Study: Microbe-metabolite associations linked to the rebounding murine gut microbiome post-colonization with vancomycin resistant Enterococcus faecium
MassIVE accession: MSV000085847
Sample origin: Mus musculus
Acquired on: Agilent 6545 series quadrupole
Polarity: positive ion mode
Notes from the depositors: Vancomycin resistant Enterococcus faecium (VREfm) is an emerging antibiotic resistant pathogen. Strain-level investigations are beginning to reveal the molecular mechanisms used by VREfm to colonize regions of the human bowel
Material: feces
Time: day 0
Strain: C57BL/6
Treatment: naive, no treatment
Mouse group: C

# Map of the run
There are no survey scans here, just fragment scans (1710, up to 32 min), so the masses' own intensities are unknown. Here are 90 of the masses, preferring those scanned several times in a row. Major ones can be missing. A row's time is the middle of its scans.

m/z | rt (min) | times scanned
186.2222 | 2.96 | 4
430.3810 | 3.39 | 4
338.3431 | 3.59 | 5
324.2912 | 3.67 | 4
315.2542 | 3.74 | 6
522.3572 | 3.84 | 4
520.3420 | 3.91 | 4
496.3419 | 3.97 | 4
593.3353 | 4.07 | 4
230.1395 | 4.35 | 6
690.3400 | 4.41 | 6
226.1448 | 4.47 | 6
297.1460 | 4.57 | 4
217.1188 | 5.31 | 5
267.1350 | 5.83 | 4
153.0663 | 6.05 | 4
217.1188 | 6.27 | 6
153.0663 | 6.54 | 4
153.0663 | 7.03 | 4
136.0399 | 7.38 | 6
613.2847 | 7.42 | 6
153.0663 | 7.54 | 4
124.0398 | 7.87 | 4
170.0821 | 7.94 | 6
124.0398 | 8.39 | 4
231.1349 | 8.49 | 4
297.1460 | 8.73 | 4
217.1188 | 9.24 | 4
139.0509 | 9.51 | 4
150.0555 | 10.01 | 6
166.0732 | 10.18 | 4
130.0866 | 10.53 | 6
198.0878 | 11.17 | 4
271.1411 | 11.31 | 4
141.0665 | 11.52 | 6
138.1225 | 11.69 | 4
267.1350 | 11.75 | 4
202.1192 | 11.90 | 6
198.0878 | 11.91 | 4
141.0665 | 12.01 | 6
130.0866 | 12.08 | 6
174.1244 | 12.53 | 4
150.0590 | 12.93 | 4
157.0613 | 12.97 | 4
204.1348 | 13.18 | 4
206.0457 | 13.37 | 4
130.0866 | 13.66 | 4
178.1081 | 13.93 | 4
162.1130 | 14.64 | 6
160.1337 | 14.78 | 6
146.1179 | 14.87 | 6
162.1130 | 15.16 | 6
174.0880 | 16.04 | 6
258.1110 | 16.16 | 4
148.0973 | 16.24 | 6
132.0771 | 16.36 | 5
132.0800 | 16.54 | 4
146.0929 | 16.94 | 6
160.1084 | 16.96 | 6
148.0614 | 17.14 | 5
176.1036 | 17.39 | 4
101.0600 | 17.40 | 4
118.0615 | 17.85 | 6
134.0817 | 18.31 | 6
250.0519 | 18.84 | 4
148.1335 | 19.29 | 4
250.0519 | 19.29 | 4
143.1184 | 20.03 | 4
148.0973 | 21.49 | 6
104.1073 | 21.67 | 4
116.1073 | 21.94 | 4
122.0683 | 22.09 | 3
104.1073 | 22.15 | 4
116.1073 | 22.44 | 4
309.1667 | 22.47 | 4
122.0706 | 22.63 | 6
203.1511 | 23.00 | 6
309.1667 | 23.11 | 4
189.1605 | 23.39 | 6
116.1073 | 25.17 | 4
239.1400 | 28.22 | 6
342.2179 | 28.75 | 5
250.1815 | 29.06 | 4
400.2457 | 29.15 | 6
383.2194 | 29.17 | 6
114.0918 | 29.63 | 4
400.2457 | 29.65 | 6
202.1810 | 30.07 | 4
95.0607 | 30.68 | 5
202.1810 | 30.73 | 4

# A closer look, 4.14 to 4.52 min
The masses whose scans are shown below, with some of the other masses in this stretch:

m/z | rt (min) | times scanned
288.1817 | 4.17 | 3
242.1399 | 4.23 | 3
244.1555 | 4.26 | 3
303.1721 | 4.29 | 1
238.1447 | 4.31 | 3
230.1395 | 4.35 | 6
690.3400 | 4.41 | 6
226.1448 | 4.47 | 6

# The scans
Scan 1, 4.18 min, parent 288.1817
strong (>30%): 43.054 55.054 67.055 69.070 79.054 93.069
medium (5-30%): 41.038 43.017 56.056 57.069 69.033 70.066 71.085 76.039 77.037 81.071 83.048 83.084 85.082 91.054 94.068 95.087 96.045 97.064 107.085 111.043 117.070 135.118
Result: The ion is C14H26NO5+. (p = 0.91).
Fragment ions: 41.038 C3H5+ | 43.017 C2H3O+ | 43.054 C3H7+ | 55.054 C4H7+ | 57.069 C4H9+ | 67.055 C5H7+ | 69.033 C4H5O+ | 69.070 C5H9+ | 71.085 C5H11+ | 76.039 C2H6NO2+ | 79.054 C6H7+ | 81.071 C6H9+ | 91.054 C7H7+ | 93.069 C7H9+ | 96.045 C5H6NO+ | 97.064 C6H9O+ | 107.085 C8H11+ | 117.070 C9H9+

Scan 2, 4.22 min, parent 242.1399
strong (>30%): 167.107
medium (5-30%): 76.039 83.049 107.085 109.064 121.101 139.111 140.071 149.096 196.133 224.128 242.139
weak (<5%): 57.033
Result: C12H20NO4+; most likely C12H19NO4 as [M+H]+. No structure assigned. (p = 0.82). Likely class: Carboxylic acids and derivatives.
Fragment ions: 57.033 C3H5O+ | 76.039 C2H6NO2+ | 83.049 C5H7O+ | 107.085 C8H11+ | 109.064 C7H9O+ | 121.101 C9H13+ | 139.111 C9H15O+ | 140.071 C7H10NO2+ | 149.096 C10H13O+ (C2H7NO3 lost) | 167.107 C10H15O2+ (C2H5NO2 lost) | 196.133 C11H18NO2+ (CH2O2 lost) | 224.128 C12H18NO3+ (H2O lost) | 242.139 C12H20NO4+ precursor

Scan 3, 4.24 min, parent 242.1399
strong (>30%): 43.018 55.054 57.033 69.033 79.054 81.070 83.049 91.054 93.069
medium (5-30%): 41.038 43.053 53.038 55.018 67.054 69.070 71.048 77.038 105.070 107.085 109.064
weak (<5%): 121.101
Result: Best ion formula, uncertain: C12H20NO4+. (p = 0.78).
Fragment ions: 41.038 C3H5+ | 43.018 C2H3O+ | 43.053 C3H7+ | 53.038 C4H5+ | 55.018 C3H3O+ | 55.054 C4H7+ | 57.033 C3H5O+ | 67.054 C5H7+ | 69.033 C4H5O+ | 69.070 C5H9+ | 71.048 C4H7O+ | 77.038 C6H5+ | 79.054 C6H7+ | 81.070 C6H9+ | 83.049 C5H7O+ | 91.054 C7H7+ | 93.069 C7H9+ | 105.070 C8H9+ | 107.085 C8H11+ | 109.064 C7H9O+ | 121.101 C9H13+

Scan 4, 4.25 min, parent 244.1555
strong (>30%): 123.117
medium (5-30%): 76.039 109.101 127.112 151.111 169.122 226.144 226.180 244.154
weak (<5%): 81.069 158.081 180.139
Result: The ion is C12H22NO4+. (p = 0.99). Likely class: Carboxylic acids and derivatives.
Fragment ions: 76.039 C2H6NO2+ | 81.069 C6H9+ | 109.101 C8H13+ | 123.117 C9H15+ | 127.112 C8H15O+ | 151.111 C10H15O+ (C2H7NO3 lost) | 158.081 C7H12NO3+ (C5H10O lost) | 169.122 C10H17O2+ (C2H5NO2 lost) | 180.139 C11H18NO+ (CH2O2 + H2O lost) | 226.144 C12H20NO3+ (H2O lost) | 244.154 C12H22NO4+ precursor

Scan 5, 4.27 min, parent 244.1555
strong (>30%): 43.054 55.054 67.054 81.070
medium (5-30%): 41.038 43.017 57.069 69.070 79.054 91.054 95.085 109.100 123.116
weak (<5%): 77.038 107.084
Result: The ion is C12H22NO4+. (p = 0.99). Likely class: Carboxylic acids and derivatives.
Fragment ions: 41.038 C3H5+ | 43.017 C2H3O+ | 43.054 C3H7+ | 55.054 C4H7+ | 57.069 C4H9+ | 67.054 C5H7+ | 69.070 C5H9+ | 77.038 C6H5+ | 79.054 C6H7+ | 81.070 C6H9+ | 91.054 C7H7+ | 95.085 C7H11+ | 109.100 C8H13+ | 123.116 C9H15+

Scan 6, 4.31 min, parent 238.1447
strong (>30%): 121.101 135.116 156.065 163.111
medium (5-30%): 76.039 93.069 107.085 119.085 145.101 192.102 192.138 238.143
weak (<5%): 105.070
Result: The ion is C13H20NO3+. (p = 0.99). Likely class: Carboxylic acids and derivatives.
Fragment ions: 76.039 C2H6NO2+ | 93.069 C7H9+ | 105.070 C8H9+ | 107.085 C8H11+ | 119.085 C9H11+ | 121.101 C9H13+ | 135.116 C10H15+ | 145.101 C11H13+ (C2H7NO3 lost) | 156.065 C7H10NO3+ (C6H10 lost) | 163.111 C11H15O+ (C2H5NO2 lost) | 192.102 C11H14NO2+ (C2H6O lost) | 192.138 C12H18NO+ (CH2O2 lost) | 238.143 C13H20NO3+ precursor

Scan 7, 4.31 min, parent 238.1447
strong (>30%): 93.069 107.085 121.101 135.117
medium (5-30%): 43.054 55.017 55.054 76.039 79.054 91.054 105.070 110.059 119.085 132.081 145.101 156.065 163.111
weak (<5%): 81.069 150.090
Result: The ion is C13H20NO3+. (p = 0.99). Likely class: Carboxylic acids and derivatives.
Fragment ions: 43.054 C3H7+ | 55.017 C3H3O+ | 55.054 C4H7+ | 76.039 C2H6NO2+ | 79.054 C6H7+ | 81.069 C6H9+ | 91.054 C7H7+ | 93.069 C7H9+ | 105.070 C8H9+ | 107.085 C8H11+ | 110.059 C6H8NO+ | 119.085 C9H11+ | 121.101 C9H13+ | 132.081 C9H10N+ | 135.117 C10H15+ | 145.101 C11H13+ (C2H7NO3 lost) | 150.090 C9H12NO+ (C4H8O2 lost) | 156.065 C7H10NO3+ (C6H10 lost) | 163.111 C11H15O+ (C2H5NO2 lost)

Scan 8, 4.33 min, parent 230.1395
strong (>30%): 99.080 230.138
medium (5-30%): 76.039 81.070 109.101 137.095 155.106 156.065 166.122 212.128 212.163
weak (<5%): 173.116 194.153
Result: The ion is C11H20NO4+. (p = 1.00).
Fragment ions: 76.039 C2H6NO2+ | 81.070 C6H9+ | 99.080 C6H11O+ | 109.101 C8H13+ | 137.095 C9H13O+ (C2H7NO3 lost) | 155.106 C9H15O2+ (C2H5NO2 lost) | 156.065 C7H10NO3+ (C4H10O lost) | 166.122 C10H16NO+ (CH2O2 + H2O lost) | 173.116 C9H17O3+ (C2H3NO lost) | 212.128 C11H18NO3+ (H2O lost) | 230.138 C11H20NO4+ precursor

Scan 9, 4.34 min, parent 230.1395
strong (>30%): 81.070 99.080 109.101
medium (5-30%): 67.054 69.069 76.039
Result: The ion is C11H20NO4+. (p = 1.00). Likely class: Carboxylic acids and derivatives.
Fragment ions: 67.054 C5H7+ | 69.069 C5H9+ | 76.039 C2H6NO2+ | 81.070 C6H9+ | 99.080 C6H11O+ | 109.101 C8H13+

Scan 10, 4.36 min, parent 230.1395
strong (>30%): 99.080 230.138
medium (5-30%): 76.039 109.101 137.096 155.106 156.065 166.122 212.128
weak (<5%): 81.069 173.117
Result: The ion is C11H20NO4+. (p = 1.00). Likely class: Carboxylic acids and derivatives.
Fragment ions: 76.039 C2H6NO2+ | 81.069 C6H9+ | 99.080 C6H11O+ | 109.101 C8H13+ | 137.096 C9H13O+ (C2H7NO3 lost) | 155.106 C9H15O2+ (C2H5NO2 lost) | 156.065 C7H10NO3+ (C4H10O lost) | 166.122 C10H16NO+ (CH2O2 + H2O lost) | 173.117 C9H17O3+ (C2H3NO lost) | 212.128 C11H18NO3+ (H2O lost) | 230.138 C11H20NO4+ precursor

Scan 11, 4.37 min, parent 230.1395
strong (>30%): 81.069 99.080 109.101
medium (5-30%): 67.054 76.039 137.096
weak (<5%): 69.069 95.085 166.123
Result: The ion is C11H20NO4+. (p = 1.00). Likely class: Carboxylic acids and derivatives.
Fragment ions: 67.054 C5H7+ | 69.069 C5H9+ | 76.039 C2H6NO2+ | 81.069 C6H9+ | 95.085 C7H11+ | 99.080 C6H11O+ | 109.101 C8H13+ | 137.096 C9H13O+ (C2H7NO3 lost) | 166.123 C10H16NO+ (CH2O2 + H2O lost)

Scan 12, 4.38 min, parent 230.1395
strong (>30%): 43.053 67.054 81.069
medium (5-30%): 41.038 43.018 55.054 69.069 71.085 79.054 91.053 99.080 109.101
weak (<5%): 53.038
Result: The ion is C11H20NO4+. (p = 1.00). Likely class: Carboxylic acids and derivatives.
Fragment ions: 41.038 C3H5+ | 43.018 C2H3O+ | 43.053 C3H7+ | 53.038 C4H5+ | 55.054 C4H7+ | 67.054 C5H7+ | 69.069 C5H9+ | 71.085 C5H11+ | 79.054 C6H7+ | 81.069 C6H9+ | 99.080 C6H11O+ | 109.101 C8H13+

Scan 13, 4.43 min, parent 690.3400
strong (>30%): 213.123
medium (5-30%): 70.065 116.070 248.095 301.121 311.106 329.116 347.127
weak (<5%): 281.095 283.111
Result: The ion is C30H52N5O11S+. (p = 0.91).
Fragment ions: 70.065 C4H8N+ | 116.070 C5H10NO2+ | 213.123 C10H17N2O3+

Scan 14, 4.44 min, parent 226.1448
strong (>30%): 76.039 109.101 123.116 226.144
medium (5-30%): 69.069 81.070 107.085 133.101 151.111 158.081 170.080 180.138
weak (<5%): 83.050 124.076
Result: The ion is C12H20NO3+. (p = 1.00). Likely class: Carboxylic acids and derivatives.
Fragment ions: 69.069 C5H9+ | 76.039 C2H6NO2+ | 81.070 C6H9+ | 83.050 C5H7O+ | 107.085 C8H11+ | 109.101 C8H13+ | 123.116 C9H15+ | 124.076 C7H10NO+ | 133.101 C10H13+ (C2H7NO3 lost) | 151.111 C10H15O+ (C2H5NO2 lost) | 158.081 C7H12NO3+ (C5H8 lost) | 170.080 C8H12NO3+ (C4H8 lost) | 180.138 C11H18NO+ (CH2O2 lost) | 226.144 C12H20NO3+ precursor

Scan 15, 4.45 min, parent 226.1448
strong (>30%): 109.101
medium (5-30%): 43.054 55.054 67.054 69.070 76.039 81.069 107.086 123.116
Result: The ion is C12H20NO3+. (p = 1.00). Likely class: Carboxylic acids and derivatives.
Fragment ions: 43.054 C3H7+ | 55.054 C4H7+ | 67.054 C5H7+ | 69.070 C5H9+ | 76.039 C2H6NO2+ | 81.069 C6H9+ | 107.086 C8H11+ | 109.101 C8H13+ | 123.116 C9H15+

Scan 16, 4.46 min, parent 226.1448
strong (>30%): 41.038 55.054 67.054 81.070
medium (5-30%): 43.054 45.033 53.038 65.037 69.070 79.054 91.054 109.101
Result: The ion is C12H20NO3+. (p = 0.99).
Fragment ions: 41.038 C3H5+ | 43.054 C3H7+ | 45.033 C2H5O+ | 53.038 C4H5+ | 55.054 C4H7+ | 67.054 C5H7+ | 69.070 C5H9+ | 79.054 C6H7+ | 81.070 C6H9+ | 91.054 C7H7+ | 109.101 C8H13+

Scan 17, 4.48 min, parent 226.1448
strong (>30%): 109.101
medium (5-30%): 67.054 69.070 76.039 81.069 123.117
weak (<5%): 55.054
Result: The ion is C12H20NO3+. (p = 1.00). Likely class: Carboxylic acids and derivatives.
Fragment ions: 55.054 C4H7+ | 67.054 C5H7+ | 69.070 C5H9+ | 76.039 C2H6NO2+ | 81.069 C6H9+ | 109.101 C8H13+ | 123.117 C9H15+

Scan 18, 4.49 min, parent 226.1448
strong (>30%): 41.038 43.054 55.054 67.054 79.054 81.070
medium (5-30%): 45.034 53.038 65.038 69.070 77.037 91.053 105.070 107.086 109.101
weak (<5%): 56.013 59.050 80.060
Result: The ion is C12H20NO3+. (p = 0.99).
Fragment ions: 41.038 C3H5+ | 43.054 C3H7+ | 45.034 C2H5O+ | 53.038 C4H5+ | 55.054 C4H7+ | 56.013 C2H2NO+ | 65.038 C5H5+ | 67.054 C5H7+ | 69.070 C5H9+ | 79.054 C6H7+ | 81.070 C6H9+ | 91.053 C7H7+ | 105.070 C8H9+ | 107.086 C8H11+ | 109.101 C8H13+

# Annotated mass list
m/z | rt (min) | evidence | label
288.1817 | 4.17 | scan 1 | C14H26NO5+
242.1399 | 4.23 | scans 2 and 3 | probably C12H19NO4 [M+H]+
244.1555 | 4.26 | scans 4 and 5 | C12H22NO4+
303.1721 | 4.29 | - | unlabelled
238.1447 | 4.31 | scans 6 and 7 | C13H20NO3+
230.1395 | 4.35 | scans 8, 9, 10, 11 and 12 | C11H20NO4+
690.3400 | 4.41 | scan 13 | C30H52N5O11S+
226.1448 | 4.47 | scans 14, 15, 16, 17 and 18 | C12H20NO3+